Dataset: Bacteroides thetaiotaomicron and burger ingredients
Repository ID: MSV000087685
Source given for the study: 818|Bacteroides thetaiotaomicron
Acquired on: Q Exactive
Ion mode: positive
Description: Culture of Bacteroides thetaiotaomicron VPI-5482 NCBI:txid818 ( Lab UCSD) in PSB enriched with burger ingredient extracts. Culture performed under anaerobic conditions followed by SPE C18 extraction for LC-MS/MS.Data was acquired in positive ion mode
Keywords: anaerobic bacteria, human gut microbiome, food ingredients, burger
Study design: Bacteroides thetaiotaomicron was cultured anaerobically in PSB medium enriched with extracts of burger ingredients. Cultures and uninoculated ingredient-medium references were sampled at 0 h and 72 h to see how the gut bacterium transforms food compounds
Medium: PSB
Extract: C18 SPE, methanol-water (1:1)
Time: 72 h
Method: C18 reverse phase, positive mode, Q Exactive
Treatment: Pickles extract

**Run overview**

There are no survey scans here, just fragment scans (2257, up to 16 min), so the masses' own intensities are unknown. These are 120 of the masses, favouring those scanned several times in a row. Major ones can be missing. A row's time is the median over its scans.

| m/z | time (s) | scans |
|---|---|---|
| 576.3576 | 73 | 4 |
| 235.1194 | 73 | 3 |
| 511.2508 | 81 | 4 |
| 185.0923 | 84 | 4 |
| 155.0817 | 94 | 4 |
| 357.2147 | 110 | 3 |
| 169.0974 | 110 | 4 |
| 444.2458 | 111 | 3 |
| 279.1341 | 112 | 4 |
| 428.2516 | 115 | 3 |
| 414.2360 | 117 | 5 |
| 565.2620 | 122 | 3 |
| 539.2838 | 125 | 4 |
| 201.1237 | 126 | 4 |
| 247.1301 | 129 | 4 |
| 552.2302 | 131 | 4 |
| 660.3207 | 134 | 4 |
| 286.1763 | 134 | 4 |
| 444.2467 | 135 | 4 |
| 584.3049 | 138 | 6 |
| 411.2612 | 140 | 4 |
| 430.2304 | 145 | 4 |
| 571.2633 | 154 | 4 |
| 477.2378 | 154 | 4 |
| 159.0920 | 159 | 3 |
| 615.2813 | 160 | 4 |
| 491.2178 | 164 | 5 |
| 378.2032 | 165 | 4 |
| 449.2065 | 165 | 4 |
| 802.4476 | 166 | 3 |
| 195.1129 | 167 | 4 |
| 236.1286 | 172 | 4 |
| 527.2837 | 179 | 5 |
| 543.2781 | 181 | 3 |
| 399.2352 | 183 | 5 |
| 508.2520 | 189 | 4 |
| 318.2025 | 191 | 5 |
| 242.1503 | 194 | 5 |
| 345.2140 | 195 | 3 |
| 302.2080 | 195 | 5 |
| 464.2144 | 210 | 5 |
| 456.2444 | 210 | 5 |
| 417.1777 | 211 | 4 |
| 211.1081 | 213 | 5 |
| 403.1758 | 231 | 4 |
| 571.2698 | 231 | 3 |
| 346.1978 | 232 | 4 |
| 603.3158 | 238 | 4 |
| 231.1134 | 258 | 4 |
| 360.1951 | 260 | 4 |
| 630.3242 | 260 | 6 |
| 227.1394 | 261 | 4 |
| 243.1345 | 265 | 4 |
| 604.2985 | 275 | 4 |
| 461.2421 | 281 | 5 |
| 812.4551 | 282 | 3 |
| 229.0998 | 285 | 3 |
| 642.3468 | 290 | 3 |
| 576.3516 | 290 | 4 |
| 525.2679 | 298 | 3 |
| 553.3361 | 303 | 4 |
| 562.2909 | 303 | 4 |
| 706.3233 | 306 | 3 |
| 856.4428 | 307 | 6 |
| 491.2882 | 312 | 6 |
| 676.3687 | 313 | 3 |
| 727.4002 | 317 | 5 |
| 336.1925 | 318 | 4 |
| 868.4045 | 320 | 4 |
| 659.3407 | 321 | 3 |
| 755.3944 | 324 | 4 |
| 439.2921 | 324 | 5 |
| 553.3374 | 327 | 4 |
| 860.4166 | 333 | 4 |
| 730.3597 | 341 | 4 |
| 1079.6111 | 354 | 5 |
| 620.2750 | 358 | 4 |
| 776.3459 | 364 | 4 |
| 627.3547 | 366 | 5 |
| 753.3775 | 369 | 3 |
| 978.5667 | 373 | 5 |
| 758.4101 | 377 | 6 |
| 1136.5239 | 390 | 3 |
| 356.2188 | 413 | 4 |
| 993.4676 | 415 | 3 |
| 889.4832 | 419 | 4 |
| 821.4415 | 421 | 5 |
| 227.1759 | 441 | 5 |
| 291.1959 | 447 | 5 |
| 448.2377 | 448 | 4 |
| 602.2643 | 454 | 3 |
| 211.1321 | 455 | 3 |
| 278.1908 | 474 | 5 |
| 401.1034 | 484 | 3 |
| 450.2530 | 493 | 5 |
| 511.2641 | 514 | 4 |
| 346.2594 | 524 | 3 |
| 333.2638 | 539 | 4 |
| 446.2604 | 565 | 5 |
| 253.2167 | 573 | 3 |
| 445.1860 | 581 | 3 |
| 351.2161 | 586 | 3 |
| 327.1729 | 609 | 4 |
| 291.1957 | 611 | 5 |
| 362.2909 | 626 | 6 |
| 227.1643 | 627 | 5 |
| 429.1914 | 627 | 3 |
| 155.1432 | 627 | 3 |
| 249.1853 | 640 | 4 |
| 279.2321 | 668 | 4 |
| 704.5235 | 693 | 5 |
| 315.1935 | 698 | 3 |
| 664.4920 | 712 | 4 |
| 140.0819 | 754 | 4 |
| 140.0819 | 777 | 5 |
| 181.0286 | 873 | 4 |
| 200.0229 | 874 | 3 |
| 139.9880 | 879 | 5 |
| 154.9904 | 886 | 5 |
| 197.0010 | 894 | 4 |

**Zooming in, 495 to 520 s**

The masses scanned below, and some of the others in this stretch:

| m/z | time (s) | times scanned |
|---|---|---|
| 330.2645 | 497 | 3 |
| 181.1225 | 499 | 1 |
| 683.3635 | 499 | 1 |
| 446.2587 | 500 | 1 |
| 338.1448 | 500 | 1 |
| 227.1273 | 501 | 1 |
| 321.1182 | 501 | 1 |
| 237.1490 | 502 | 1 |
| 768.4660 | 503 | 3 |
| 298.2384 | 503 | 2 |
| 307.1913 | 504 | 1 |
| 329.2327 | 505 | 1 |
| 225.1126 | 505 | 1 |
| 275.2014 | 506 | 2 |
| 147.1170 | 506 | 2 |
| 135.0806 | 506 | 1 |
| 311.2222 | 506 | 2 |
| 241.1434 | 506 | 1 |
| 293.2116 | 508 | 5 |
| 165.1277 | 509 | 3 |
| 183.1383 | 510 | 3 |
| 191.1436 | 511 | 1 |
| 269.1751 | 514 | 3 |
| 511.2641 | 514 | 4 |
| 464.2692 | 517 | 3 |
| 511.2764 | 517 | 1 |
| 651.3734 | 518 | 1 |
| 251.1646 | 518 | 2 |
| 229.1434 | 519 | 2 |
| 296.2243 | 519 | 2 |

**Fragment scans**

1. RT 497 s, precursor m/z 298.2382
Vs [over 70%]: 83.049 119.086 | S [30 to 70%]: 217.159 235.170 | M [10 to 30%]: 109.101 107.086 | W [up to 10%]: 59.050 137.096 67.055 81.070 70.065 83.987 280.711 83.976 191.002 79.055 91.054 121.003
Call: Ion C17H32NO3+, likely [M+NH4]+ of C17H28O3; structure open.
Annotated peaks:
- 235.170 C15H23O2+
- 217.159 C15H21O+
- 137.096 C9H13O+ loss of C8H19NO2
- 119.086 C9H11+
- 109.101 C8H13+ loss of C9H19NO3
- 107.086 C8H11+ loss of C9H21NO3
- 83.049 C5H7O+
- 59.050 C3H7O+

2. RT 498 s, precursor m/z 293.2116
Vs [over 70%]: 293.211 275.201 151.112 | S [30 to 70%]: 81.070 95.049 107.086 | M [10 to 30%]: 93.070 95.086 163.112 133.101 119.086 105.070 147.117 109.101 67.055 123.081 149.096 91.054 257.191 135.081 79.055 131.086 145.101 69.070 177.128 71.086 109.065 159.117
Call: The ion is C18H29O3+.
Annotated peaks:
- 293.211 C18H29O3+ (precursor)
- 275.201 C18H27O2+ loss of H2O
- 257.191 C18H25O+ loss of 2 H2O
- 177.128 C12H17O+ loss of C6H12O2
- 163.112 C11H15O+ loss of C7H14O2
- 159.117 C12H15+ loss of C6H14O3
- 151.112 C10H15O+ loss of C8H14O2
- 149.096 C10H13O+ loss of C8H16O2
- 147.117 C11H15+ loss of C7H14O3
- 145.101 C11H13+ loss of C7H16O3
- 135.081 C9H11O+ loss of C9H18O2
- 133.101 C10H13+ loss of C8H16O3
- 131.086 C10H11+ loss of C8H18O3
- 123.081 C8H11O+ loss of C10H18O2
- 119.086 C9H11+ loss of C9H18O3
- 109.101 C8H13+ loss of C10H16O3
- 109.065 C7H9O+ loss of C11H20O2
- 107.086 C8H11+ loss of C10H18O3
- 105.070 C8H9+ loss of C10H20O3
- 95.086 C7H11+ loss of C11H18O3
- 95.049 C6H7O+ loss of C12H22O2
- 93.070 C7H9+
- 91.054 C7H7+
- 81.070 C6H9+
- 79.055 C6H7+
- 71.086 C5H11+
- 69.070 C5H9+
- 67.055 C5H7+

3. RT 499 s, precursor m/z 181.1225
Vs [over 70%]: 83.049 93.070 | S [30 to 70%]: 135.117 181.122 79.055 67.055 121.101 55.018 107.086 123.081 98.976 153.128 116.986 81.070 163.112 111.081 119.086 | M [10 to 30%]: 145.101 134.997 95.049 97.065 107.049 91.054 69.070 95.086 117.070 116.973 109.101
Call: The ion is C11H17O2+.
Annotated peaks:
- 181.122 C11H17O2+ (precursor)
- 163.112 C11H15O+ loss of H2O
- 153.128 C10H17O+ loss of CO
- 145.101 C11H13+ loss of 2 H2O
- 135.117 C10H15+ loss of CH2O2
- 123.081 C8H11O+ loss of C3H6O
- 121.101 C9H13+ loss of C2H4O2
- 119.086 C9H11+ loss of C2H6O2
- 117.070 C9H9+
- 111.081 C7H11O+ loss of C4H6O
- 109.101 C8H13+ loss of C3H4O2
- 107.086 C8H11+ loss of C3H6O2
- 107.049 C7H7O+ loss of C4H10O
- 97.065 C6H9O+ loss of C5H8O
- 95.086 C7H11+ loss of C4H6O2
- 95.049 C6H7O+ loss of C5H10O
- 93.070 C7H9+ loss of C4H8O2
- 91.054 C7H7+ loss of C4H10O2
- 83.049 C5H7O+ loss of C6H10O
- 81.070 C6H9+ loss of C5H8O2
- 79.055 C6H7+ loss of C5H10O2
- 69.070 C5H9+ loss of C6H8O2
- 67.055 C5H7+ loss of C6H10O2
- 55.018 C3H3O+ loss of C8H14O

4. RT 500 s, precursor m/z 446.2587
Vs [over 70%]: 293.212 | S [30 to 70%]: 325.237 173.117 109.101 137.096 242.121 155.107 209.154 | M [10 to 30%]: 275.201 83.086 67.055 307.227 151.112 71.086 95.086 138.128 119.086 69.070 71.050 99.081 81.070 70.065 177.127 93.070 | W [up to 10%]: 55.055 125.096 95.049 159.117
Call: Low-mass fragments fit 173.117 C9H17O3+, 159.117 C12H15+, 155.107 C9H15O2+, 151.112 C10H15O+, 138.128 C9H16N+, 137.096 C9H13O+, 125.096 C8H13O+, 119.086 C9H11+, 109.101 C8H13+, 99.081 C6H11O+, 95.086 C7H11+, 95.049 C6H7O+, 93.070 C7H9+, 83.086 C6H11+, 81.070 C6H9+, 71.086 C5H11+, 71.050 C4H7O+, 70.065 C4H8N+, 69.070 C5H9+, 67.055 C5H7+, 55.055 C4H7+. Tentative formulas, best first: C22H40NO6S+, score 0.30. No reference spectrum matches.

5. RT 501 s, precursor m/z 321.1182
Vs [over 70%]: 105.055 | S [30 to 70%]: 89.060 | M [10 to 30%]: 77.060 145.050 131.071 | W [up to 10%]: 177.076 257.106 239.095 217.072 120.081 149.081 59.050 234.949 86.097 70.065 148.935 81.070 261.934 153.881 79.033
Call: Tentative composition C13H21O9+.
Annotated peaks:
- 217.072 C9H13O6+ loss of C4H8O3
- 177.076 C7H13O5+ loss of C6H8O4
- 145.050 C6H9O4+ loss of C7H12O5
- 131.071 C6H11O3+ loss of C7H10O6
- 105.055 C4H9O3+
- 89.060 C4H9O2+
- 77.060 C3H9O2+
Structure candidates for C13H20O9 [M+H]+, most likely first:
- COC(=O)C(C)OC(=O)C(C)OC(=O)C(C)OC(=O)C(C)O (in silico) (13%)
- none of these (87%)

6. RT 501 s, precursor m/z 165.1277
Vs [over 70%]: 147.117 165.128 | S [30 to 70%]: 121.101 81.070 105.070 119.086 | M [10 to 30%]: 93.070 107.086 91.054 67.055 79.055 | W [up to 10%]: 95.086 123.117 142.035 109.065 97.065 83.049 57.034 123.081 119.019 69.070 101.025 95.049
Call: The ion is C11H17O+.
Annotated peaks:
- 165.128 C11H17O+ (precursor)
- 147.117 C11H15+ loss of H2O
- 123.117 C9H15+ loss of C2H2O
- 121.101 C9H13+ loss of C2H4O
- 119.086 C9H11+ loss of C2H6O
- 109.065 C7H9O+ loss of C4H8
- 107.086 C8H11+ loss of C3H6O
- 105.070 C8H9+ loss of C3H8O
- 97.065 C6H9O+ loss of C5H8
- 95.086 C7H11+ loss of C4H6O
- 93.070 C7H9+ loss of C4H8O
- 91.054 C7H7+ loss of C4H10O
- 83.049 C5H7O+ loss of C6H10
- 81.070 C6H9+ loss of C5H8O
- 79.055 C6H7+ loss of C5H10O
- 67.055 C5H7+ loss of C6H10O

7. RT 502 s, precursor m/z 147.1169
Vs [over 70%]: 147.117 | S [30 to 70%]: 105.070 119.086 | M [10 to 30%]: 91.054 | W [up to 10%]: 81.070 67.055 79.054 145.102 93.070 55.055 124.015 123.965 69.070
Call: The ion is C11H15+.
Annotated peaks:
- 147.117 C11H15+ (precursor)
- 119.086 C9H11+ loss of C2H4
- 105.070 C8H9+ loss of C3H6
- 91.054 C7H7+ loss of C4H8
- 81.070 C6H9+ loss of C5H6
- 79.054 C6H7+ loss of C5H8
- 67.055 C5H7+ loss of C6H8

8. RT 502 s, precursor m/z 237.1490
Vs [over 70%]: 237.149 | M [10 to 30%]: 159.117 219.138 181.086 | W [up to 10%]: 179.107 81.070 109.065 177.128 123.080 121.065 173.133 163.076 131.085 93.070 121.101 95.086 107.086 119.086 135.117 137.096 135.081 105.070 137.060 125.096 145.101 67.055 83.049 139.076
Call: Ion C14H21O3+, likely [M+H]+ of C14H20O3; structure open.
Annotated peaks:
- 237.149 C14H21O3+ (precursor)
- 219.138 C14H19O2+ loss of H2O
- 181.086 C10H13O3+ loss of C4H8
- 179.107 C11H15O2+ loss of C3H6O
- 177.128 C12H17O+ loss of C2H4O2
- 173.133 C13H17+ loss of CH2O2 + H2O
- 163.076 C10H11O2+ loss of C4H10O
- 159.117 C12H15+ loss of C2H6O3
- 145.101 C11H13+ loss of C3H8O3
- 139.076 C8H11O2+ loss of C6H10O
- 137.096 C9H13O+ loss of C5H8O2
- 137.060 C8H9O2+ loss of C6H12O
- 135.117 C10H15+ loss of C4H6O3
- 135.081 C9H11O+ loss of C5H10O2
- 131.085 C10H11+ loss of C4H10O3
- 125.096 C8H13O+ loss of C6H8O2
- 123.080 C8H11O+ loss of C6H10O2
- 121.101 C9H13+ loss of C5H8O3
- 121.065 C8H9O+ loss of C6H12O2
- 119.086 C9H11+ loss of C5H10O3
- 109.065 C7H9O+ loss of C7H12O2
- 107.086 C8H11+ loss of C6H10O3
- 105.070 C8H9+ loss of C6H12O3
- 95.086 C7H11+ loss of C7H10O3
- 93.070 C7H9+ loss of C7H12O3
- 83.049 C5H7O+ loss of C9H14O2
- 81.070 C6H9+ loss of C8H12O3
- 67.055 C5H7+ loss of C9H14O3

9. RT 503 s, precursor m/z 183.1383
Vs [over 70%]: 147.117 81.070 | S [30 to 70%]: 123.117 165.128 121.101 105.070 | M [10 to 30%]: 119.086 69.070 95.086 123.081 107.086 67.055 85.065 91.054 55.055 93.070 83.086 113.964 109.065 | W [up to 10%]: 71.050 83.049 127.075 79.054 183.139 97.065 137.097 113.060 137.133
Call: The ion is C11H19O2+.
Annotated peaks:
- 183.139 C11H19O2+ (precursor)
- 165.128 C11H17O+ loss of H2O
- 147.117 C11H15+ loss of 2 H2O
- 137.133 C10H17+ loss of CH2O2
- 137.097 C9H13O+ loss of C2H6O
- 127.075 C7H11O2+ loss of C4H8
- 123.117 C9H15+ loss of C2H4O2
- 123.081 C8H11O+ loss of C3H8O
- 121.101 C9H13+ loss of C2H6O2
- 119.086 C9H11+
- 113.060 C6H9O2+ loss of C5H10
- 109.065 C7H9O+ loss of C4H10O
- 107.086 C8H11+ loss of C3H8O2
- 105.070 C8H9+
- 97.065 C6H9O+ loss of C5H10O
- 95.086 C7H11+ loss of C4H8O2
- 93.070 C7H9+ loss of C4H10O2
- 91.054 C7H7+
- 85.065 C5H9O+ loss of C6H10O
- 83.086 C6H11+ loss of C5H8O2
- 83.049 C5H7O+ loss of C6H12O
- 81.070 C6H9+ loss of C5H10O2
- 79.054 C6H7+ loss of C5H12O2
- 71.050 C4H7O+ loss of C7H12O
- 69.070 C5H9+ loss of C6H10O2
- 67.055 C5H7+ loss of C6H12O2
- 55.055 C4H7+ loss of C7H12O2

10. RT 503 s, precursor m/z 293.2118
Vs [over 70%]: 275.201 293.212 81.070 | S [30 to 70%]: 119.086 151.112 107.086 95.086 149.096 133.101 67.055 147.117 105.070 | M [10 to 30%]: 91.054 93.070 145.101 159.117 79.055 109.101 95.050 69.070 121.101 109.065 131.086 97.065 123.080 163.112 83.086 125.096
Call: The ion is C18H29O3+. Class: Fatty Acyls.
Annotated peaks:
- 293.212 C18H29O3+ (precursor)
- 275.201 C18H27O2+ loss of H2O
- 163.112 C11H15O+ loss of C7H14O2
- 159.117 C12H15+ loss of C6H14O3
- 151.112 C10H15O+ loss of C8H14O2
- 149.096 C10H13O+ loss of C8H16O2
- 147.117 C11H15+ loss of C7H14O3
- 145.101 C11H13+ loss of C7H16O3
- 133.101 C10H13+ loss of C8H16O3
- 131.086 C10H11+ loss of C8H18O3
- 125.096 C8H13O+ loss of C10H16O2
- 123.080 C8H11O+ loss of C10H18O2
- 121.101 C9H13+ loss of C9H16O3
- 119.086 C9H11+ loss of C9H18O3
- 109.101 C8H13+ loss of C10H16O3
- 109.065 C7H9O+ loss of C11H20O2
- 107.086 C8H11+ loss of C10H18O3
- 105.070 C8H9+ loss of C10H20O3
- 97.065 C6H9O+ loss of C12H20O2
- 95.086 C7H11+ loss of C11H18O3
- 95.050 C6H7O+ loss of C12H22O2
- 93.070 C7H9+
- 91.054 C7H7+
- 83.086 C6H11+
- 81.070 C6H9+
- 79.055 C6H7+
- 69.070 C5H9+
- 67.055 C5H7+

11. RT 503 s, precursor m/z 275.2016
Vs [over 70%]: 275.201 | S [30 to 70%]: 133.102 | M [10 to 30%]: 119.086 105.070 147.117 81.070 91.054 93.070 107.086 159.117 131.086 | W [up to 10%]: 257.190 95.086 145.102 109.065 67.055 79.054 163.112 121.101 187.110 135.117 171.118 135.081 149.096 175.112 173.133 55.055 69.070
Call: The ion is C18H27O2+. Class: Fatty Acyls.
Annotated peaks:
- 275.201 C18H27O2+ (precursor)
- 257.190 C18H25O+ loss of H2O
- 175.112 C12H15O+ loss of C6H12O
- 173.133 C13H17+ loss of C5H10O2
- 171.118 C13H15+ loss of C5H12O2
- 163.112 C11H15O+ loss of C7H12O
- 159.117 C12H15+ loss of C6H12O2
- 149.096 C10H13O+ loss of C8H14O
- 147.117 C11H15+ loss of C7H12O2
- 145.102 C11H13+ loss of C7H14O2
- 135.117 C10H15+ loss of C8H12O2
- 135.081 C9H11O+ loss of C9H16O
- 133.102 C10H13+ loss of C8H14O2
- 131.086 C10H11+ loss of C8H16O2
- 121.101 C9H13+ loss of C9H14O2
- 119.086 C9H11+ loss of C9H16O2
- 109.065 C7H9O+ loss of C11H18O
- 107.086 C8H11+ loss of C10H16O2
- 105.070 C8H9+ loss of C10H18O2
- 95.086 C7H11+ loss of C11H16O2
- 93.070 C7H9+ loss of C11H18O2
- 91.054 C7H7+ loss of C11H20O2
- 81.070 C6H9+ loss of C12H18O2
- 79.054 C6H7+ loss of C12H20O2
- 69.070 C5H9+
- 67.055 C5H7+
- 55.055 C4H7+

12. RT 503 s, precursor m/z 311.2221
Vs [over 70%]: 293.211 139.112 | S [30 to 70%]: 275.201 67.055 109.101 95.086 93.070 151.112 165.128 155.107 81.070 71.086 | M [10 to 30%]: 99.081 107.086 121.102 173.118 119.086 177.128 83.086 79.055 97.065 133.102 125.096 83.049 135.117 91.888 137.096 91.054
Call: The ion is C18H31O4+.
Annotated peaks:
- 293.211 C18H29O3+ loss of H2O
- 275.201 C18H27O2+ loss of 2 H2O
- 177.128 C12H17O+ loss of C6H14O3
- 173.118 C9H17O3+ loss of C9H14O
- 165.128 C11H17O+ loss of C7H14O3
- 155.107 C9H15O2+ loss of C9H16O2
- 151.112 C10H15O+ loss of C8H16O3
- 139.112 C9H15O+ loss of C9H16O3
- 137.096 C9H13O+ loss of C9H18O3
- 135.117 C10H15+ loss of C8H16O4
- 133.102 C10H13+ loss of C8H18O4
- 125.096 C8H13O+ loss of C10H18O3
- 121.102 C9H13+ loss of C9H18O4
- 119.086 C9H11+ loss of C9H20O4
- 109.101 C8H13+
- 107.086 C8H11+
- 99.081 C6H11O+
- 97.065 C6H9O+
- 95.086 C7H11+
- 93.070 C7H9+
- 91.054 C7H7+
- 83.086 C6H11+
- 83.049 C5H7O+
- 81.070 C6H9+
- 79.055 C6H7+
- 71.086 C5H11+
- 67.055 C5H7+

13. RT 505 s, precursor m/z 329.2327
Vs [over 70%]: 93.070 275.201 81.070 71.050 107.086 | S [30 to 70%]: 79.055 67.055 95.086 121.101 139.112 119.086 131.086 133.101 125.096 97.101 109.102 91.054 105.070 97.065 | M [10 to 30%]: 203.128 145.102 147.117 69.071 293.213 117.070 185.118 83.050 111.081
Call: Formula only (level 4): C18H32O5, [M+H]+.
Annotated peaks:
- 275.201 C18H27O2+ loss of 3 H2O
- 203.128 C10H19O4+ loss of C8H14O
- 185.118 C10H17O3+ loss of C8H16O2
- 147.117 C11H15+
- 145.102 C11H13+
- 139.112 C9H15O+ loss of C9H18O4
- 133.101 C10H13+
- 131.086 C10H11+
- 125.096 C8H13O+
- 121.101 C9H13+
- 119.086 C9H11+
- 117.070 C9H9+
- 111.081 C7H11O+
- 109.102 C8H13+
- 107.086 C8H11+
- 105.070 C8H9+
- 97.101 C7H13+
- 97.065 C6H9O+
- 95.086 C7H11+
- 93.070 C7H9+
- 91.054 C7H7+
- 83.050 C5H7O+
- 81.070 C6H9+
- 79.055 C6H7+
- 71.050 C4H7O+
- 69.071 C5H9+
- 67.055 C5H7+

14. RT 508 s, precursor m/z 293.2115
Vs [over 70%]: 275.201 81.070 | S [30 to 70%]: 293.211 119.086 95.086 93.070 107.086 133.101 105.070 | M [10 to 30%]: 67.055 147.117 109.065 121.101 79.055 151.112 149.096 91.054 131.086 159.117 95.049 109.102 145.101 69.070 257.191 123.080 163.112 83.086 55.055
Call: The ion is C18H29O3+. Class: Fatty Acyls.
Annotated peaks:
- 293.211 C18H29O3+ (precursor)
- 275.201 C18H27O2+ loss of H2O
- 257.191 C18H25O+ loss of 2 H2O
- 163.112 C11H15O+ loss of C7H14O2
- 159.117 C12H15+ loss of C6H14O3
- 151.112 C10H15O+ loss of C8H14O2
- 149.096 C10H13O+ loss of C8H16O2
- 147.117 C11H15+ loss of C7H14O3
- 145.101 C11H13+ loss of C7H16O3
- 133.101 C10H13+ loss of C8H16O3
- 131.086 C10H11+ loss of C8H18O3
- 123.080 C8H11O+ loss of C10H18O2
- 121.101 C9H13+ loss of C9H16O3
- 119.086 C9H11+ loss of C9H18O3
- 109.102 C8H13+ loss of C10H16O3
- 109.065 C7H9O+ loss of C11H20O2
- 107.086 C8H11+ loss of C10H18O3
- 105.070 C8H9+ loss of C10H20O3
- 95.086 C7H11+ loss of C11H18O3
- 95.049 C6H7O+ loss of C12H22O2
- 93.070 C7H9+
- 91.054 C7H7+
- 83.086 C6H11+
- 81.070 C6H9+
- 79.055 C6H7+
- 69.070 C5H9+
- 67.055 C5H7+
- 55.055 C4H7+

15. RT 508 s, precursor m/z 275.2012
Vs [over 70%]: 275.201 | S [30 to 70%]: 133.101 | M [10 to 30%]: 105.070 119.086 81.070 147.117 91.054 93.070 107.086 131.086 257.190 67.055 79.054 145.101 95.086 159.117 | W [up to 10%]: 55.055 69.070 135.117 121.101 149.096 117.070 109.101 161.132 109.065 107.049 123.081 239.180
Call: The ion is C18H27O2+. Class: Fatty Acyls.
Annotated peaks:
- 275.201 C18H27O2+ (precursor)
- 257.190 C18H25O+ loss of H2O
- 239.180 C18H23+ loss of 2 H2O
- 161.132 C12H17+ loss of C6H10O2
- 159.117 C12H15+ loss of C6H12O2
- 149.096 C10H13O+ loss of C8H14O
- 147.117 C11H15+ loss of C7H12O2
- 145.101 C11H13+ loss of C7H14O2
- 135.117 C10H15+ loss of C8H12O2
- 133.101 C10H13+ loss of C8H14O2
- 131.086 C10H11+ loss of C8H16O2
- 123.081 C8H11O+ loss of C10H16O
- 121.101 C9H13+ loss of C9H14O2
- 119.086 C9H11+ loss of C9H16O2
- 117.070 C9H9+ loss of C9H18O2
- 109.101 C8H13+ loss of C10H14O2
- 109.065 C7H9O+ loss of C11H18O
- 107.086 C8H11+ loss of C10H16O2
- 107.049 C7H7O+ loss of C11H20O
- 105.070 C8H9+ loss of C10H18O2
- 95.086 C7H11+ loss of C11H16O2
- 93.070 C7H9+ loss of C11H18O2
- 91.054 C7H7+ loss of C11H20O2
- 81.070 C6H9+ loss of C12H18O2
- 79.054 C6H7+ loss of C12H20O2
- 69.070 C5H9+
- 67.055 C5H7+
- 55.055 C4H7+

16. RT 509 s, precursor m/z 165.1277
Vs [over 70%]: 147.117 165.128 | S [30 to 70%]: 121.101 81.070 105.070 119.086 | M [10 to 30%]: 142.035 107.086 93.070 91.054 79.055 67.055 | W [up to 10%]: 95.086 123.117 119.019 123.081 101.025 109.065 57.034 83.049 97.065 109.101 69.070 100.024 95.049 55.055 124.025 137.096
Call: The ion is C11H17O+. Class: Organooxygen compounds.
Annotated peaks:
- 165.128 C11H17O+ (precursor)
- 147.117 C11H15+ loss of H2O
- 123.117 C9H15+ loss of C2H2O
- 123.081 C8H11O+ loss of C3H6
- 121.101 C9H13+ loss of C2H4O
- 119.086 C9H11+ loss of C2H6O
- 109.065 C7H9O+ loss of C4H8
- 107.086 C8H11+ loss of C3H6O
- 105.070 C8H9+ loss of C3H8O
- 97.065 C6H9O+ loss of C5H8
- 95.086 C7H11+ loss of C4H6O
- 93.070 C7H9+ loss of C4H8O
- 91.054 C7H7+ loss of C4H10O
- 83.049 C5H7O+ loss of C6H10
- 81.070 C6H9+ loss of C5H8O
- 79.055 C6H7+ loss of C5H10O
- 67.055 C5H7+ loss of C6H10O
- 57.034 C3H5O+ loss of C8H12

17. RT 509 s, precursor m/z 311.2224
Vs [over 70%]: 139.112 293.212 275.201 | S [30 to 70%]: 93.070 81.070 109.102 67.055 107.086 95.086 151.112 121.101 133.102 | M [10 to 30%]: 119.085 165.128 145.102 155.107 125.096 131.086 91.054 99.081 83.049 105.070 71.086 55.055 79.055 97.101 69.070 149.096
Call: The ion is C18H31O4+.
Annotated peaks:
- 293.212 C18H29O3+ loss of H2O
- 275.201 C18H27O2+ loss of 2 H2O
- 165.128 C11H17O+ loss of C7H14O3
- 155.107 C9H15O2+ loss of C9H16O2
- 151.112 C10H15O+ loss of C8H16O3
- 149.096 C10H13O+ loss of C8H18O3
- 145.102 C11H13+
- 139.112 C9H15O+ loss of C9H16O3
- 133.102 C10H13+ loss of C8H18O4
- 131.086 C10H11+
- 125.096 C8H13O+ loss of C10H18O3
- 121.101 C9H13+ loss of C9H18O4
- 119.085 C9H11+ loss of C9H20O4
- 109.102 C8H13+
- 107.086 C8H11+
- 105.070 C8H9+
- 99.081 C6H11O+
- 97.101 C7H13+
- 95.086 C7H11+
- 93.070 C7H9+
- 91.054 C7H7+
- 83.049 C5H7O+
- 81.070 C6H9+
- 79.055 C6H7+
- 71.086 C5H11+
- 69.070 C5H9+
- 67.055 C5H7+
- 55.055 C4H7+

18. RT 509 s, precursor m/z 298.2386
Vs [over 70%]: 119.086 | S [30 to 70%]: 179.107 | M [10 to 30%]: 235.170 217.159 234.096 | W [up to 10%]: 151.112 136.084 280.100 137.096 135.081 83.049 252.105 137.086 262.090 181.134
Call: Tentative formulas, best first: C17H32NO3+, score 0.60. Under C17H32NO3+: fragment formulas: 235.170 C15H23O2+, 217.159 C15H21O+, 151.112 C10H15O+, 137.096 C9H13O+, 135.081 C9H11O+, 119.086 C9H11+. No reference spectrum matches.

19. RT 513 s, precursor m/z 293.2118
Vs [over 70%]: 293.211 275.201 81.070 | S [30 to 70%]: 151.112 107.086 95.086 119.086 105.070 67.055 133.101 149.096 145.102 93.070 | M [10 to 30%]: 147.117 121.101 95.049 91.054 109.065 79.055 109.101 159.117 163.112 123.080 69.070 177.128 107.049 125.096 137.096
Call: The ion is C18H29O3+. Class: Fatty Acyls.
Annotated peaks:
- 293.211 C18H29O3+ (precursor)
- 275.201 C18H27O2+ loss of H2O
- 177.128 C12H17O+ loss of C6H12O2
- 163.112 C11H15O+ loss of C7H14O2
- 159.117 C12H15+ loss of C6H14O3
- 151.112 C10H15O+ loss of C8H14O2
- 149.096 C10H13O+ loss of C8H16O2
- 147.117 C11H15+ loss of C7H14O3
- 145.102 C11H13+ loss of C7H16O3
- 137.096 C9H13O+ loss of C9H16O2
- 133.101 C10H13+ loss of C8H16O3
- 125.096 C8H13O+ loss of C10H16O2
- 123.080 C8H11O+ loss of C10H18O2
- 121.101 C9H13+ loss of C9H16O3
- 119.086 C9H11+ loss of C9H18O3
- 109.101 C8H13+ loss of C10H16O3
- 109.065 C7H9O+ loss of C11H20O2
- 107.086 C8H11+ loss of C10H18O3
- 107.049 C7H7O+ loss of C11H22O2
- 105.070 C8H9+ loss of C10H20O3
- 95.086 C7H11+ loss of C11H18O3
- 95.049 C6H7O+ loss of C12H22O2
- 93.070 C7H9+
- 91.054 C7H7+
- 81.070 C6H9+
- 79.055 C6H7+
- 69.070 C5H9+
- 67.055 C5H7+

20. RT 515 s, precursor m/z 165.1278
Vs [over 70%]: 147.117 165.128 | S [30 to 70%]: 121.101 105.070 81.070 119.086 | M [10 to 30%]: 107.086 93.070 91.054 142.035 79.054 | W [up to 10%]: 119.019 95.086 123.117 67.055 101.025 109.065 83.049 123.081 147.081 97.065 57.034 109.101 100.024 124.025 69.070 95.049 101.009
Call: The ion is C11H17O+. Class: Organooxygen compounds.
Annotated peaks:
- 165.128 C11H17O+ (precursor)
- 147.117 C11H15+ loss of H2O
- 123.117 C9H15+ loss of C2H2O
- 123.081 C8H11O+ loss of C3H6
- 121.101 C9H13+ loss of C2H4O
- 119.086 C9H11+ loss of C2H6O
- 109.065 C7H9O+ loss of C4H8
- 107.086 C8H11+ loss of C3H6O
- 105.070 C8H9+ loss of C3H8O
- 95.086 C7H11+ loss of C4H6O
- 93.070 C7H9+ loss of C4H8O
- 91.054 C7H7+ loss of C4H10O
- 83.049 C5H7O+ loss of C6H10
- 81.070 C6H9+ loss of C5H8O
- 79.054 C6H7+ loss of C5H10O
- 67.055 C5H7+ loss of C6H10O

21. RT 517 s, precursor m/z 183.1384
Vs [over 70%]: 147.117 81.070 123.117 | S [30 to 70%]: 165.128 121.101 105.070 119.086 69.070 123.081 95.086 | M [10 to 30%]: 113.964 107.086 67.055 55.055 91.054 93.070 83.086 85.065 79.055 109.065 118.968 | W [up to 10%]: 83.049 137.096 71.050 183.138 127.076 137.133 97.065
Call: The ion is C11H19O2+.
Annotated peaks:
- 183.138 C11H19O2+ (precursor)
- 165.128 C11H17O+ loss of H2O
- 147.117 C11H15+ loss of 2 H2O
- 137.133 C10H17+ loss of CH2O2
- 137.096 C9H13O+ loss of C2H6O
- 127.076 C7H11O2+ loss of C4H8
- 123.117 C9H15+ loss of C2H4O2
- 123.081 C8H11O+ loss of C3H8O
- 121.101 C9H13+ loss of C2H6O2
- 119.086 C9H11+
- 109.065 C7H9O+ loss of C4H10O
- 107.086 C8H11+ loss of C3H8O2
- 105.070 C8H9+
- 97.065 C6H9O+ loss of C5H10O
- 95.086 C7H11+ loss of C4H8O2
- 93.070 C7H9+ loss of C4H10O2
- 91.054 C7H7+
- 85.065 C5H9O+ loss of C6H10O
- 83.086 C6H11+ loss of C5H8O2
- 83.049 C5H7O+ loss of C6H12O
- 81.070 C6H9+ loss of C5H10O2
- 79.055 C6H7+ loss of C5H12O2
- 71.050 C4H7O+ loss of C7H12O
- 69.070 C5H9+ loss of C6H10O2
- 67.055 C5H7+ loss of C6H12O2
- 55.055 C4H7+ loss of C7H12O2

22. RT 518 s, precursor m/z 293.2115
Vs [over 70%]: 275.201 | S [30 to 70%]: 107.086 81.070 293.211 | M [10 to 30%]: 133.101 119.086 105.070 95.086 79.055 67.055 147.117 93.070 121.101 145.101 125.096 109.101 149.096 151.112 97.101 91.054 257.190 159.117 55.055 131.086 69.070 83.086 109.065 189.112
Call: The ion is C18H29O3+. Class: Fatty Acyls.
Annotated peaks:
- 293.211 C18H29O3+ (precursor)
- 275.201 C18H27O2+ loss of H2O
- 257.190 C18H25O+ loss of 2 H2O
- 159.117 C12H15+ loss of C6H14O3
- 151.112 C10H15O+ loss of C8H14O2
- 149.096 C10H13O+ loss of C8H16O2
- 147.117 C11H15+ loss of C7H14O3
- 145.101 C11H13+ loss of C7H16O3
- 133.101 C10H13+ loss of C8H16O3
- 131.086 C10H11+ loss of C8H18O3
- 125.096 C8H13O+ loss of C10H16O2
- 121.101 C9H13+ loss of C9H16O3
- 119.086 C9H11+ loss of C9H18O3
- 109.101 C8H13+ loss of C10H16O3
- 109.065 C7H9O+ loss of C11H20O2
- 107.086 C8H11+ loss of C10H18O3
- 105.070 C8H9+ loss of C10H20O3
- 97.101 C7H13+ loss of C11H16O3
- 95.086 C7H11+ loss of C11H18O3
- 93.070 C7H9+
- 91.054 C7H7+
- 83.086 C6H11+
- 81.070 C6H9+
- 79.055 C6H7+
- 69.070 C5H9+
- 67.055 C5H7+
- 55.055 C4H7+

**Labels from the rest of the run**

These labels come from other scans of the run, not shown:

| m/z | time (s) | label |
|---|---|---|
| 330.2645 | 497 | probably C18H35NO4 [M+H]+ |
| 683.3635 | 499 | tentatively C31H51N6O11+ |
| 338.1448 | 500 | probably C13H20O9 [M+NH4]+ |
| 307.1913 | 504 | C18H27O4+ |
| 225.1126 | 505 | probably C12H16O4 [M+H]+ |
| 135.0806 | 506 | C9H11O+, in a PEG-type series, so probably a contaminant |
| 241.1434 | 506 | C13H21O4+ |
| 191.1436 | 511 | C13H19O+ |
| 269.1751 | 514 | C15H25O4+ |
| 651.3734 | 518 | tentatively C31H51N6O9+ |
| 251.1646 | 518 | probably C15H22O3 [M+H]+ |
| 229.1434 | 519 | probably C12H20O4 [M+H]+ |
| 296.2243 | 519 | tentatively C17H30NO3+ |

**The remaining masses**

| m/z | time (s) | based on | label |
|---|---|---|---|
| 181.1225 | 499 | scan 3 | C11H17O2+ |
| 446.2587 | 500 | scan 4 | unknown |
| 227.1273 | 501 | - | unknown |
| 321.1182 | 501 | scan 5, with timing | probably [M+H]+ of the molecule that gives 338.1448 (C13H20O9) |
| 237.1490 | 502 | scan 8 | probably C14H20O3 [M+H]+ |
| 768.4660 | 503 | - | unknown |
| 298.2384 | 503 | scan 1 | probably C17H28O3 [M+NH4]+ |
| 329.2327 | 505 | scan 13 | probably C18H32O5 [M+H]+ |
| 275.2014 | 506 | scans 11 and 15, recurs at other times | C18H27O2+ (perhaps background, or a peak's tail) |
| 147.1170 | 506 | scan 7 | C11H15+ |
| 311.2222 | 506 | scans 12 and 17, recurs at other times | C18H31O4+ (perhaps background, or a peak's tail) |
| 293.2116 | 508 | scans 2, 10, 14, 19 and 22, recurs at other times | C18H29O3+ (perhaps background, or a peak's tail) |
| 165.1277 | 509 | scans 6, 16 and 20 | C11H17O+ |
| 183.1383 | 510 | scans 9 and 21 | C11H19O2+ |
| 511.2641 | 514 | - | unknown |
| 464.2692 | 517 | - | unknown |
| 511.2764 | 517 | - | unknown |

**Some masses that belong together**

- At 500 s, 2 masses probably come from one molecule, C13H20O9: 338.1448 [M+NH4]+ and 321.1182 [M+H]+.